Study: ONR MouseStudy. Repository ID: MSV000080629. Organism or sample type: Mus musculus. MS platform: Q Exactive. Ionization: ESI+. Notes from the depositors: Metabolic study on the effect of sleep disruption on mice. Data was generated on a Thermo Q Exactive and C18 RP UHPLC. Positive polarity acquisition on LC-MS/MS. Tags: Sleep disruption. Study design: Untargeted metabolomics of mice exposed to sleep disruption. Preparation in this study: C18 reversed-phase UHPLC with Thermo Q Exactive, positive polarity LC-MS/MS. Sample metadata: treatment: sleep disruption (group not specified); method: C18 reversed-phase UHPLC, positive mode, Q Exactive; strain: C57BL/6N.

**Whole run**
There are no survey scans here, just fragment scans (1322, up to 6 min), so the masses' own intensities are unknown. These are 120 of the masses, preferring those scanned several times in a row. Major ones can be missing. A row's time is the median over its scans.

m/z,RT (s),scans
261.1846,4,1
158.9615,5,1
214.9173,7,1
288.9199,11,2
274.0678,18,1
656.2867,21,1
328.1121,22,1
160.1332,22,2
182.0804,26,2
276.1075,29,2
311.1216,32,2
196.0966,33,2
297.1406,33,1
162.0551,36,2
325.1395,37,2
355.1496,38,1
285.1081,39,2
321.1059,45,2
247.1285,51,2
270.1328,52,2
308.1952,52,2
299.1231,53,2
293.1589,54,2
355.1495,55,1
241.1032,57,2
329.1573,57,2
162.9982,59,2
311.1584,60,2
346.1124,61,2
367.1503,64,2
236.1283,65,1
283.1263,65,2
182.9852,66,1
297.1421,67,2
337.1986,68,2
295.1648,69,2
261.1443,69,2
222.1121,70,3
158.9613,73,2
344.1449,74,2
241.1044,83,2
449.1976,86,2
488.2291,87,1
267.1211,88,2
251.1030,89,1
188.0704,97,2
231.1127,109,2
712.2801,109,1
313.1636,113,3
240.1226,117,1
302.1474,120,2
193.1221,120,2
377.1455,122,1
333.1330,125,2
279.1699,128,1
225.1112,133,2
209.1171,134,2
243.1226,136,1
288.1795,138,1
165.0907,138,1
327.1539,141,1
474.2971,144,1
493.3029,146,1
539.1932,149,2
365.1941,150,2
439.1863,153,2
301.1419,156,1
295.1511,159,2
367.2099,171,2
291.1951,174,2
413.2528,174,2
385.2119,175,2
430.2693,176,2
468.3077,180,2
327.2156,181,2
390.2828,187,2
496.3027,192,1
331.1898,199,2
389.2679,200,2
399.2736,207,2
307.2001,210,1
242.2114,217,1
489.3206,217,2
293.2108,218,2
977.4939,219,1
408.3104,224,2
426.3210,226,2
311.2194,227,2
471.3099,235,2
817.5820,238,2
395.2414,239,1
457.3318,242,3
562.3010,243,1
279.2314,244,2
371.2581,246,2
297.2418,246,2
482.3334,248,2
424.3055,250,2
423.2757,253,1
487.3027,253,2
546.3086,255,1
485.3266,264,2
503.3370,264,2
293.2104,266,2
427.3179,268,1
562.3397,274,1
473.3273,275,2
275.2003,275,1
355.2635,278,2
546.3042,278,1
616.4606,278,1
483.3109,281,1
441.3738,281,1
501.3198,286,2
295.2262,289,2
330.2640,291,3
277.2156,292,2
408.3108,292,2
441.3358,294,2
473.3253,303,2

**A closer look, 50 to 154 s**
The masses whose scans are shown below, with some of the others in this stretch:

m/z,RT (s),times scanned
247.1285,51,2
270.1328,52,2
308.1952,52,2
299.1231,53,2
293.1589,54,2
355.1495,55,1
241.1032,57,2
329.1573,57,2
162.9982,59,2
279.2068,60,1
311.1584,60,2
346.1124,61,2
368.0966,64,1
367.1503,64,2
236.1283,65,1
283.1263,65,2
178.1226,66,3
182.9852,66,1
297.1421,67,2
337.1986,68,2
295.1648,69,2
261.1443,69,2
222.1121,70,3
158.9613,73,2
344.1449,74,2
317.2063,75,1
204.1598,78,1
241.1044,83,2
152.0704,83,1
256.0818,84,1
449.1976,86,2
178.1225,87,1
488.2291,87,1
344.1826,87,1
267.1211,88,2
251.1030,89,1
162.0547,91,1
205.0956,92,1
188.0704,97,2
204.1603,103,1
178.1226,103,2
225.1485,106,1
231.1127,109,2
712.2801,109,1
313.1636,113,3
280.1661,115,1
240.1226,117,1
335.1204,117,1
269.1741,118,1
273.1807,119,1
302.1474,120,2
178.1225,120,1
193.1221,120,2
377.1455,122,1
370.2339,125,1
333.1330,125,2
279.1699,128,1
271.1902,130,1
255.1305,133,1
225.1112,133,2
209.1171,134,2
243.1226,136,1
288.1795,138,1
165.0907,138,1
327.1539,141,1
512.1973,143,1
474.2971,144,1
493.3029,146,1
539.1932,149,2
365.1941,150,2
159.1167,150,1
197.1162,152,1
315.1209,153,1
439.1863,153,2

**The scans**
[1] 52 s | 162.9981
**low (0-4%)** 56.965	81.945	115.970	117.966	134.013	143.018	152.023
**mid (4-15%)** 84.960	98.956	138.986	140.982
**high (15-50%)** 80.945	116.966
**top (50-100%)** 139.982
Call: Reads as inorganic or metal-containing ion. (p = 0.80)

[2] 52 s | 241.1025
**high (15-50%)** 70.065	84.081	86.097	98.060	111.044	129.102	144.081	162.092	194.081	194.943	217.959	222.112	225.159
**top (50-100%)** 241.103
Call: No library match. No formula scored well. Low-mass fragments fit 86.097 C5H12N+, 84.081 C5H10N+, 70.065 C4H8N+. Possible markers: 86.097 (leucine or isoleucine immonium), 84.081 (lysine or pipecolate immonium), 70.065 (proline immonium).

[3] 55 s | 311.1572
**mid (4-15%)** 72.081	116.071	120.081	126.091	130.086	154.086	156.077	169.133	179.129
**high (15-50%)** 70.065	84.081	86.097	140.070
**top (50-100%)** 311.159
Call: Ion formula probably C15H23N2O5+. (p = 0.74).
Peak formulas, by exact mass: 311.159 = C15H23N2O5+ precursor | 179.129 = C8H19O4+ | 169.133 = C9H17N2O+ | 154.086 = C8H12NO2+ | 140.070 = C7H10NO2+ | 130.086 = C6H12NO2+ | 126.091 = C7H12NO+ | 120.081 = C8H10N+ | 116.071 = C5H10NO2+ | 86.097 = C5H12N+ | 84.081 = C5H10N+ | 72.081 = C4H10N+ | 70.065 = C4H8N+

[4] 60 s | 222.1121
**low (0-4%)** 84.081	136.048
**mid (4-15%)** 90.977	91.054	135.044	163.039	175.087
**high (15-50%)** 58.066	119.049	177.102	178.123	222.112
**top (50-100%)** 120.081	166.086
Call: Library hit: CCC(=O)NC(Cc1ccccc1)C(=O)O; C12H15NO3; [M+H]+. Stereochemistry is not determined.
Peak formulas, by exact mass: 222.112 = C12H16NO3+ precursor | 178.123 = C11H16NO+ loss of CO2 | 166.086 = C9H12NO2+ (*NC(Cc1ccccc1)C(=O)O) | 163.039 = C9H7O3+ loss of C3H9N | 135.044 = C8H7O2+ loss of C4H9NO | 120.081 = C8H10N+ phenylalanine immonium | 119.049 = C8H7O+ | 91.054 = C7H7+ benzyl/tropylium | 84.081 = C5H10N+ | 58.066 = C3H8N+

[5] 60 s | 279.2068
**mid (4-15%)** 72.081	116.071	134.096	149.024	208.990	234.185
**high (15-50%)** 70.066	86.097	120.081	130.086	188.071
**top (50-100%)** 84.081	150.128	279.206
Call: The ion is C16H27N2O2+. (p = 0.99). Likely class: Carboxylic acids and derivatives.
Peak formulas, by exact mass: 279.206 = C16H27N2O2+ precursor | 234.185 = C15H24NO+ loss of CH3NO | 150.128 = C10H16N+ | 134.096 = C9H12N+ | 130.086 = C6H12NO2+ | 120.081 = C8H10N+ | 116.071 = C5H10NO2+ | 86.097 = C5H12N+ | 84.081 = C5H10N+ | 72.081 = C4H10N+ | 70.066 = C4H8N+

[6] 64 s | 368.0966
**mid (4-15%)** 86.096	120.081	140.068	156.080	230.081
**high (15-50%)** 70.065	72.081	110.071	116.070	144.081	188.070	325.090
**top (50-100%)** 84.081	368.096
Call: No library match. No formula scored well. Precursor loses HNCO to 325.090. Low-mass fragments fit 156.080 C11H10N+, 144.081 C10H10N+, 120.081 C8H10N+, 116.070 C5H10NO2+, 86.096 C5H12N+, 84.081 C5H10N+, 72.081 C4H10N+, 70.065 C4H8N+. Possible markers: 120.081 (phenylalanine immonium), 86.096 (leucine or isoleucine immonium), 84.081 (lysine or pipecolate immonium).

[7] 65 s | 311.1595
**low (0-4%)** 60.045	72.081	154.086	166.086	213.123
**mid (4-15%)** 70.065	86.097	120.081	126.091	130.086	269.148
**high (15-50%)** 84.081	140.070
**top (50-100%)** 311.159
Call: Ion C15H23N2O5+, likely [M+H]+ of C15H22N2O5; structure open. (p = 0.95). Likely class: Carboxylic acids and derivatives.
Candidates for C15H22N2O5 [M+H]+, with the chance of each: COc1cn(CCCCC(NC(C)=O)C(=O)O)c(C)cc1=O (in silico) (0.07) | CCc1c(O)c(=O)ccn1CCCCC(NC(C)=O)C(=O)O (in silico) (0.03) | not listed (0.90)
Peak formulas, by exact mass: 311.159 = C15H23N2O5+ precursor | 269.148 = C13H21N2O4+ loss of C2H2O | 213.123 = C10H17N2O3+ loss of C5H6O2 | 166.086 = C9H12NO2+ | 154.086 = C8H12NO2+ | 140.070 = C7H10NO2+ | 130.086 = C6H12NO2+ | 126.091 = C7H12NO+ | 120.081 = C8H10N+ | 86.097 = C5H12N+ | 84.081 = C5H10N+ | 72.081 = C4H10N+ | 70.065 = C4H8N+ | 60.045 = C2H6NO+

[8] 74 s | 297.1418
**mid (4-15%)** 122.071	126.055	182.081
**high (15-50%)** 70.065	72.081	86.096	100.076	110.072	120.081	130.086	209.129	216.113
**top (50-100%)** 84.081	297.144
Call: The ion is C12H22N2NaO5+. Another ion of the same compound would help confirm this. (p = 0.95).
Peak formulas, by exact mass: 297.144 = C12H22N2NaO5+ precursor | 209.129 = C11H17N2O2+ | 182.081 = C9H12NO3+ | 130.086 = C6H12NO2+ | 126.055 = C6H8NO2+ | 120.081 = C8H10N+ | 100.076 = C5H10NO+ | 86.096 = C5H12N+ | 84.081 = C5H10N+ | 72.081 = C4H10N+ | 70.065 = C4H8N+

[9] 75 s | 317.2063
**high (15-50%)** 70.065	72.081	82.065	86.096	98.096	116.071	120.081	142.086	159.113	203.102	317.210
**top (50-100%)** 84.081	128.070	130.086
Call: Ion C15H29N2O5+, likely [M+H]+ of C15H28N2O5; structure open. (p = 0.83). Likely class: Carboxylic acids and derivatives.
Peak formulas, by exact mass: 317.210 = C15H29N2O5+ precursor | 203.102 = C8H15N2O4+ | 159.113 = C7H15N2O2+ | 142.086 = C7H12NO2+ | 130.086 = C6H12NO2+ | 128.070 = C6H10NO2+ | 120.081 = C8H10N+ | 116.071 = C5H10NO2+ | 98.096 = C6H12N+ | 86.096 = C5H12N+ | 84.081 = C5H10N+ | 82.065 = C5H8N+ | 72.081 = C4H10N+ | 70.065 = C4H8N+

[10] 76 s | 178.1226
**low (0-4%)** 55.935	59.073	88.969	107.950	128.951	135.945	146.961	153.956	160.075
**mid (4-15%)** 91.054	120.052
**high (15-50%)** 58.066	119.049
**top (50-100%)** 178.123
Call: The ion is C11H16NO+. (p = 1.00). Likely class: Benzene and substituted derivatives.
Candidates for C11H16NO [M]+, with the chance of each: (3-formylphenyl)methyl-trimethylazanium, C[N+](C)(C)Cc1cccc(C=O)c1 (0.34) | (2-formylphenyl)methyl-trimethylazanium, C[N+](C)(C)Cc1ccccc1C=O (0.27) | trimethyl(phenacyl)azanium, C[N+](C)(C)CC(=O)c1ccccc1 (0.16) | (4-formylphenyl)methyl-trimethylazanium, C[N+](C)(C)Cc1ccc(C=O)cc1 (0.04) | not listed (0.19)
Peak formulas, by exact mass: 178.123 = C11H16NO+ precursor | 119.049 = C8H7O+ loss of C3H9N | 91.054 = C7H7+ loss of C4H9NO | 58.066 = C3H8N+

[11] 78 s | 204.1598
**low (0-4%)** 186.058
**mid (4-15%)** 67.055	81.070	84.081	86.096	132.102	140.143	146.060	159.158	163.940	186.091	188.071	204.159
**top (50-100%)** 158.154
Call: Ion C10H22NO3+, likely [M+H]+ of C10H21NO3; structure open. (p = 0.91). Likely class: Carboxylic acids and derivatives.
Candidates for C10H21NO3 [M+H]+, with the chance of each: NC(CCCCCCCCO)C(=O)O (in silico) (0.16) | 2-amino-3-hydroxydecanoic acid, CCCCCCCC(O)C(N)C(=O)O (0.05) | not listed (0.79)
Peak formulas, by exact mass: 204.159 = C10H22NO3+ precursor | 158.154 = C9H20NO+ loss of CH2O2 | 140.143 = C9H18N+ loss of CH2O2 + H2O | 132.102 = C6H14NO2+ loss of C4H8O | 86.096 = C5H12N+ | 84.081 = C5H10N+ | 81.070 = C6H9+ | 67.055 = C5H7+

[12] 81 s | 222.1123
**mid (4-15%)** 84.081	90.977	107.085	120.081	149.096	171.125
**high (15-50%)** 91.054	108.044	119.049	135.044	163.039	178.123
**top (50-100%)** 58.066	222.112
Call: The ion is C12H16NO3+. (p = 1.00).
Candidates for C12H16NO3 [M]+, with the chance of each: C[N+](C)(C)CC(=O)c1ccc(C(=O)O)cc1 (in silico) (0.09) | C[N+](C)(C)C(C(=O)O)C(=O)c1ccccc1 (in silico) (0.07) | not listed (0.84)
Peak formulas, by exact mass: 222.112 = C12H16NO3+ precursor | 178.123 = C11H16NO+ loss of CO2 | 163.039 = C9H7O3+ loss of C3H9N | 149.096 = C10H13O+ loss of C2H3NO2 | 135.044 = C8H7O2+ loss of C4H9NO | 120.081 = C8H10N+ | 119.049 = C8H7O+ | 108.044 = C6H6NO+ | 107.085 = C8H11+ | 91.054 = C7H7+ | 84.081 = C5H10N+ | 58.066 = C3H8N+

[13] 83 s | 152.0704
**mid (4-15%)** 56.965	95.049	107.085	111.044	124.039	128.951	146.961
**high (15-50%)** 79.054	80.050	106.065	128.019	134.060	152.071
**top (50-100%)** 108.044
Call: The ion is C8H10NO2+. (p = 1.00).
Peak formulas, by exact mass: 152.071 = C8H10NO2+ precursor | 134.060 = C8H8NO+ loss of H2O | 124.039 = C6H6NO2+ loss of C2H4 | 111.044 = C6H7O2+ loss of C2H3N | 108.044 = C6H6NO+ loss of C2H4O | 106.065 = C7H8N+ loss of CH2O2 | 95.049 = C6H7O+ loss of C2H3NO | 80.050 = C5H6N+ loss of C3H4O2 | 79.054 = C6H7+ loss of C2H3NO2

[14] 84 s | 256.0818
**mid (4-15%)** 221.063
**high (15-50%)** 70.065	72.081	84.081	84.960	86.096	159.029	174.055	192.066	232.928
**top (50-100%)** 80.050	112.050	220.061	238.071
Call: The ion is C11H14NO6+. (p = 0.97).
Peak formulas, by exact mass: 238.071 = C11H12NO5+ loss of H2O | 220.061 = C11H10NO4+ loss of 2 H2O | 192.066 = C10H10NO3+ loss of CH2O2 + H2O | 174.055 = C10H8NO2+ | 159.029 = C6H7O5+ loss of C5H7NO | 84.081 = C5H10N+ | 80.050 = C5H6N+ | 72.081 = C4H10N+ | 70.065 = C4H8N+

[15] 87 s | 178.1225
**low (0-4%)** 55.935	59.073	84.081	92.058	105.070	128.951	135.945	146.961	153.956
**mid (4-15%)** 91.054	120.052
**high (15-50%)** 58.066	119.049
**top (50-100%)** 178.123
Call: The ion is C11H16NO+. (p = 1.00). Likely class: Benzene and substituted derivatives.
Candidates for C11H16NO [M]+, with the chance of each: (3-formylphenyl)methyl-trimethylazanium, C[N+](C)(C)Cc1cccc(C=O)c1 (0.34) | (2-formylphenyl)methyl-trimethylazanium, C[N+](C)(C)Cc1ccccc1C=O (0.27) | trimethyl(phenacyl)azanium, C[N+](C)(C)CC(=O)c1ccccc1 (0.16) | (4-formylphenyl)methyl-trimethylazanium, C[N+](C)(C)Cc1ccc(C=O)cc1 (0.04) | not listed (0.19)
Peak formulas, by exact mass: 178.123 = C11H16NO+ precursor | 119.049 = C8H7O+ loss of C3H9N | 91.054 = C7H7+ loss of C4H9NO | 58.066 = C3H8N+

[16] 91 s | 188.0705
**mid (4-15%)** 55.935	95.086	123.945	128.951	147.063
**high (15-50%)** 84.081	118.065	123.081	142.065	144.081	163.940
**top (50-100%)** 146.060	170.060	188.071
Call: The ion is C11H10NO2+. (p = 1.00).
Peak formulas, by exact mass: 188.071 = C11H10NO2+ precursor | 170.060 = C11H8NO+ loss of H2O | 146.060 = C9H8NO+ loss of C2H2O | 144.081 = C10H10N+ loss of CO2 | 142.065 = C10H8N+ loss of CH2O2 | 118.065 = C8H8N+ loss of C3H2O2

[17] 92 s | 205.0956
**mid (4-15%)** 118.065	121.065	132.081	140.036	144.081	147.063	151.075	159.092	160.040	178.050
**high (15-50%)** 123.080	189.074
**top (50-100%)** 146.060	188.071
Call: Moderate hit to Tryptophan, NC(Cc1c[nH]c2ccccc12)C(=O)O; C11H12N2O2 as [M+H]+. The formula is firmer than the structure. Alternative with the same formula: O=C(O)CNCc1c[nH]c2ccccc12. Belongs to Indoles and derivatives.
Peak formulas, by exact mass: 188.071 = C11H10NO2+ loss of NH3 | 159.092 = C10H11N2+ loss of CH2O2 | 146.060 = C9H8NO+ loss of C2H5NO | 144.081 = C10H10N+ loss of CH3NO2 | 132.081 = C9H10N+ loss of C2H3NO2 | 118.065 = C8H8N+ loss of C3H5NO2

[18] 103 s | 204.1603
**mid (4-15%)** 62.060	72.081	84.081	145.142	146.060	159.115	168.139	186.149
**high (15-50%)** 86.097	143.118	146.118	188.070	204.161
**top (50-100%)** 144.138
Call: Ion C10H22NO3+, likely [M+H]+ of C10H21NO3; structure open. (p = 0.85).
Peak formulas, by exact mass: 204.161 = C10H22NO3+ precursor | 186.149 = C10H20NO2+ loss of H2O | 168.139 = C10H18NO+ loss of 2 H2O | 146.118 = C7H16NO2+ loss of C3H6O | 144.138 = C8H18NO+ loss of C2H4O2 | 86.097 = C5H12N+ | 84.081 = C5H10N+ | 72.081 = C4H10N+ | 62.060 = C2H8NO+

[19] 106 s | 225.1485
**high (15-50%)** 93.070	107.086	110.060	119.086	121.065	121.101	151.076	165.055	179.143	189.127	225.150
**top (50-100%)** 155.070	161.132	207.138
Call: Formula only (level 4): ion C13H21O3+; adduct uncertain.
Peak formulas, by exact mass: 225.150 = C13H21O3+ precursor | 207.138 = C13H19O2+ loss of H2O | 189.127 = C13H17O+ loss of 2 H2O | 179.143 = C12H19O+ loss of CH2O2 | 161.132 = C12H17+ loss of CH2O2 + H2O | 155.070 = C8H11O3+ loss of C5H10 | 151.076 = C9H11O2+ loss of C4H10O | 121.065 = C8H9O+ | 119.086 = C9H11+ | 107.086 = C8H11+ | 93.070 = C7H9+

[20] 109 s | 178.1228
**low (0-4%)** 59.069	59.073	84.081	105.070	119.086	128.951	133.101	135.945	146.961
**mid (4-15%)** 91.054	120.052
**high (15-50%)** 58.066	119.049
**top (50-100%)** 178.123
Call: The ion is C11H16NO+. (p = 1.00). Likely class: Benzene and substituted derivatives.
Candidates for C11H16NO [M]+, with the chance of each: (3-formylphenyl)methyl-trimethylazanium, C[N+](C)(C)Cc1cccc(C=O)c1 (0.34) | (2-formylphenyl)methyl-trimethylazanium, C[N+](C)(C)Cc1ccccc1C=O (0.27) | trimethyl(phenacyl)azanium, C[N+](C)(C)CC(=O)c1ccccc1 (0.16) | (4-formylphenyl)methyl-trimethylazanium, C[N+](C)(C)Cc1ccc(C=O)cc1 (0.04) | not listed (0.19)
Peak formulas, by exact mass: 178.123 = C11H16NO+ precursor | 119.049 = C8H7O+ loss of C3H9N | 91.054 = C7H7+ loss of C4H9NO | 58.066 = C3H8N+

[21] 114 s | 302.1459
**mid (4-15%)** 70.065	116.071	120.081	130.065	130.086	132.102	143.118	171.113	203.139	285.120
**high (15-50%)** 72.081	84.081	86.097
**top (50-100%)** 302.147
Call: The ion is C14H21N3NaO3+. Another ion of the same compound would help confirm this. (p = 0.94).
Peak formulas, by exact mass: 302.147 = C14H21N3NaO3+ precursor | 285.120 = C14H18N2NaO3+ loss of NH3 | 203.139 = C9H19N2O3+ loss of C5H2NNa | 171.113 = C8H15N2O2+ | 143.118 = C7H15N2O+ | 132.102 = C6H14NO2+ | 130.086 = C6H12NO2+ | 130.065 = C9H8N+ | 120.081 = C8H10N+ | 116.071 = C5H10NO2+ | 86.097 = C5H12N+ | 84.081 = C5H10N+ | 72.081 = C4H10N+ | 70.065 = C4H8N+

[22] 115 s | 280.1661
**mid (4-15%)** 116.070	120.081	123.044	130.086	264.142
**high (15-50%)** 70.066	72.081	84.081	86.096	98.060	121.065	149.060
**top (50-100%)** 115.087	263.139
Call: The ion is C14H22N3O3+. (p = 0.99).
Peak formulas, by exact mass: 263.139 = C14H19N2O3+ loss of NH3 | 149.060 = C9H9O2+ | 130.086 = C6H12NO2+ | 123.044 = C7H7O2+ | 121.065 = C8H9O+ | 120.081 = C8H10N+ | 116.070 = C5H10NO2+ | 115.087 = C5H11N2O+ | 98.060 = C5H8NO+ | 86.096 = C5H12N+ | 84.081 = C5H10N+ | 72.081 = C4H10N+ | 70.066 = C4H8N+

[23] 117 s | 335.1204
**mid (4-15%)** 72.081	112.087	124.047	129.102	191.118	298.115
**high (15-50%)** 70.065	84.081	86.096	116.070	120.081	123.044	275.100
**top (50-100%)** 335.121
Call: The ion is C14H20N2NaO6+. (p = 0.97). Likely class: Carboxylic acids and derivatives. Another ion of the same compound would help confirm this.
Peak formulas, by exact mass: 335.121 = C14H20N2NaO6+ precursor | 275.100 = C12H16N2NaO4+ loss of C2H4O2 | 191.118 = C11H15N2O+ | 129.102 = C6H13N2O+ | 123.044 = C7H7O2+ | 120.081 = C8H10N+ | 116.070 = C5H10NO2+ | 86.096 = C5H12N+ | 84.081 = C5H10N+ | 72.081 = C4H10N+ | 70.065 = C4H8N+

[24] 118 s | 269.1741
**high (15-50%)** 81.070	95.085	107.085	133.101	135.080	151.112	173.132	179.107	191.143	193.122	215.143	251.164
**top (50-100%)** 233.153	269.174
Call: Ion C15H25O4+, likely [M+H]+ of C15H24O4; structure open. (p = 0.89).
Candidates for C15H24O4 [M+H]+, with the chance of each: Deoxydihydro-artemisinin, CC1CCC2C(C)C(O)OC3OC4(C)CCC1C32O4 (0.10) | CC1CCC2C(C)COC3OC4(C)CCC1C32OO4 (0.03) | not listed (0.87)
Peak formulas, by exact mass: 269.174 = C15H25O4+ precursor | 251.164 = C15H23O3+ loss of H2O | 233.153 = C15H21O2+ loss of 2 H2O | 215.143 = C15H19O+ loss of 3 H2O | 193.122 = C12H17O2+ loss of C3H8O2 | 191.143 = C13H19O+ loss of C2H6O3 | 179.107 = C11H15O2+ loss of C4H10O2 | 173.132 = C13H17+ | 151.112 = C10H15O+ | 135.080 = C9H11O+ | 107.085 = C8H11+ | 95.085 = C7H11+ | 81.070 = C6H9+

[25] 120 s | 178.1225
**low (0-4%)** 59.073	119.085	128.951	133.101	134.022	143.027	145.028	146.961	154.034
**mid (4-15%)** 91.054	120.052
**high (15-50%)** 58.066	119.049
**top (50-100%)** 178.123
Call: The ion is C11H16NO+. (p = 1.00).
Candidates for C11H16NO [M]+, with the chance of each: (3-formylphenyl)methyl-trimethylazanium, C[N+](C)(C)Cc1cccc(C=O)c1 (0.34) | (2-formylphenyl)methyl-trimethylazanium, C[N+](C)(C)Cc1ccccc1C=O (0.27) | trimethyl(phenacyl)azanium, C[N+](C)(C)CC(=O)c1ccccc1 (0.16) | (4-formylphenyl)methyl-trimethylazanium, C[N+](C)(C)Cc1ccc(C=O)cc1 (0.04) | not listed (0.19)
Peak formulas, by exact mass: 178.123 = C11H16NO+ precursor | 119.049 = C8H7O+ loss of C3H9N | 91.054 = C7H7+ loss of C4H9NO | 58.066 = C3H8N+

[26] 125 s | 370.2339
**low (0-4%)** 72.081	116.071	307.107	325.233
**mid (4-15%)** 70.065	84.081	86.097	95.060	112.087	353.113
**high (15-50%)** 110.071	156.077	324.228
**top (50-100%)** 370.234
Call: Ion formula probably C18H32N3O5+. (p = 0.84).
Peak formulas, by exact mass: 370.234 = C18H32N3O5+ precursor | 324.228 = C17H30N3O3+ loss of CH2O2 | 156.077 = C6H10N3O2+ | 116.071 = C5H10NO2+ | 112.087 = C5H10N3+ | 110.071 = C5H8N3+ | 95.060 = C5H7N2+ | 86.097 = C5H12N+ | 84.081 = C5H10N+ | 72.081 = C4H10N+ | 70.065 = C4H8N+

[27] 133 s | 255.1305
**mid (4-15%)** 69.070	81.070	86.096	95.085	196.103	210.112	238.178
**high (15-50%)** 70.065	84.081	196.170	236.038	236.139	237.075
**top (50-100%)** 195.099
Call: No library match. No formula scored well. Low-mass fragments fit 95.085 C7H11+, 86.096 C5H12N+, 84.081 C5H10N+, 81.070 C6H9+, 70.065 C4H8N+, 69.070 C5H9+. Possible markers: 84.081 (lysine or pipecolate immonium), 70.065 (proline immonium).

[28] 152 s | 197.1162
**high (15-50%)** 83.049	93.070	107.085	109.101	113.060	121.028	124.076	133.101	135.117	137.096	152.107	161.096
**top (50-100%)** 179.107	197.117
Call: Ion C11H17O3+, likely [M+H]+ of C11H16O3; structure open. (p = 0.72).
Peak formulas, by exact mass: 197.117 = C11H17O3+ precursor | 179.107 = C11H15O2+ loss of H2O | 161.096 = C11H13O+ loss of 2 H2O | 137.096 = C9H13O+ loss of C2H4O2 | 135.117 = C10H15+ loss of CH2O3 | 113.060 = C6H9O2+ loss of C5H8O | 109.101 = C8H13+ loss of C3H4O3 | 107.085 = C8H11+ loss of C3H6O3 | 93.070 = C7H9+ | 83.049 = C5H7O+

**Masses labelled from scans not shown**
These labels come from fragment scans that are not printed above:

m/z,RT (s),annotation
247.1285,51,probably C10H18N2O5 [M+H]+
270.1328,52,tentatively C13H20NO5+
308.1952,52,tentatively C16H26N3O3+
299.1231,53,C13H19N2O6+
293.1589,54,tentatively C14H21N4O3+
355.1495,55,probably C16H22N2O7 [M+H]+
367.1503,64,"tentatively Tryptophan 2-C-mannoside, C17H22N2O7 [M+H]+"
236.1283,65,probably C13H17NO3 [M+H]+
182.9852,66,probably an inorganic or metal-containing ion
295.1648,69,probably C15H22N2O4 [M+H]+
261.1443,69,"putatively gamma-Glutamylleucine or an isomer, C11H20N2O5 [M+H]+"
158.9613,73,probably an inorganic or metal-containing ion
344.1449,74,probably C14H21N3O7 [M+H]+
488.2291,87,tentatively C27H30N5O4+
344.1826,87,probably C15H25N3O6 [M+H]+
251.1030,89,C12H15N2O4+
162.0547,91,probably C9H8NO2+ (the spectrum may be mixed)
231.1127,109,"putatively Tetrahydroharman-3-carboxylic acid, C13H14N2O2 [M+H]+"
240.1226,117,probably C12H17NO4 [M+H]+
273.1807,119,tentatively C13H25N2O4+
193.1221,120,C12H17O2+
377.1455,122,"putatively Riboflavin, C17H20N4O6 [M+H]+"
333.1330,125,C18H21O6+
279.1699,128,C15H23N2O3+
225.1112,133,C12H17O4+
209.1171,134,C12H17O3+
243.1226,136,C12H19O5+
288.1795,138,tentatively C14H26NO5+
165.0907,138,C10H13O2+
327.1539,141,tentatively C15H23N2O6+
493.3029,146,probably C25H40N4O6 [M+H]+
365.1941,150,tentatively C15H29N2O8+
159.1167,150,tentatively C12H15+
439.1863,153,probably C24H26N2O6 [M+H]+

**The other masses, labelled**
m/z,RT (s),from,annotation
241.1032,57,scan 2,unlabelled
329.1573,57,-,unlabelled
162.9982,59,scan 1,probably an inorganic or metal-containing ion
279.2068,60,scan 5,C16H27N2O2+
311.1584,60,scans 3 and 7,probably C15H22N2O5 [M+H]+
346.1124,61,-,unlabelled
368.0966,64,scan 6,unlabelled
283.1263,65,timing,probably [M+Na]+ of the molecule that gives 261.1443 (putatively gamma-Glutamylleucine or an isomer)
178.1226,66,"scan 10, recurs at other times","C11H16NO+ (perhaps background, or a peak's tail)"
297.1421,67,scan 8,probably C12H22N2NaO5+
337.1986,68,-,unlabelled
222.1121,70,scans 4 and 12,"putatively CCC(=O)NC(Cc1ccccc1)C(=O)O, C12H15NO3 [M+H]+"
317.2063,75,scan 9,probably C15H28N2O5 [M+H]+
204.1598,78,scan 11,probably C10H21NO3 [M+H]+
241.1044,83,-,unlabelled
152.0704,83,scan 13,C8H10NO2+
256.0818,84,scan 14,C11H14NO6+
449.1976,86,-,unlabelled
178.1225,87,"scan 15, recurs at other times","C11H16NO+ (perhaps background, or a peak's tail)"
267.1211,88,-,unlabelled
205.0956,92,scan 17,"tentatively Tryptophan or an isomer, C11H12N2O2 [M+H]+"
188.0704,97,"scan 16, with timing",probably [M+H-NH3]+ of the molecule that gives 205.0956 (tentatively Tryptophan or an isomer)
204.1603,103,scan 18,probably C10H21NO3 [M+H]+
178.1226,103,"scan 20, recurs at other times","C11H16NO+ (perhaps background, or a peak's tail)"
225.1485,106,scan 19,C13H21O3+
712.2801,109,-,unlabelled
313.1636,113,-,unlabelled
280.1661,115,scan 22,C14H22N3O3+
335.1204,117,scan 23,probably C14H20N2NaO6+
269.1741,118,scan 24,probably C15H24O4 [M+H]+
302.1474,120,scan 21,probably C14H21N3NaO3+
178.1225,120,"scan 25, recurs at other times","C11H16NO+ (perhaps background, or a peak's tail)"
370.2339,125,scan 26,tentatively C18H32N3O5+
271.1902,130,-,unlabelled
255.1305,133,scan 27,unlabelled
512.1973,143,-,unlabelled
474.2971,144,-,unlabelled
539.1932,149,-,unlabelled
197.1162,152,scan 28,probably C11H16O3 [M+H]+
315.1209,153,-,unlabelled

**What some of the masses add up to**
- At 69 s, 2 masses probably come from one molecule, putatively gamma-Glutamylleucine or an isomer (C11H20N2O5): 261.1443 [M+H]+ and 283.1263 [M+Na]+.
- At 92 s, 2 masses probably come from one molecule, tentatively Tryptophan or an isomer (C11H12N2O2): 205.0956 [M+H]+ and 188.0704 [M+H-NH3]+.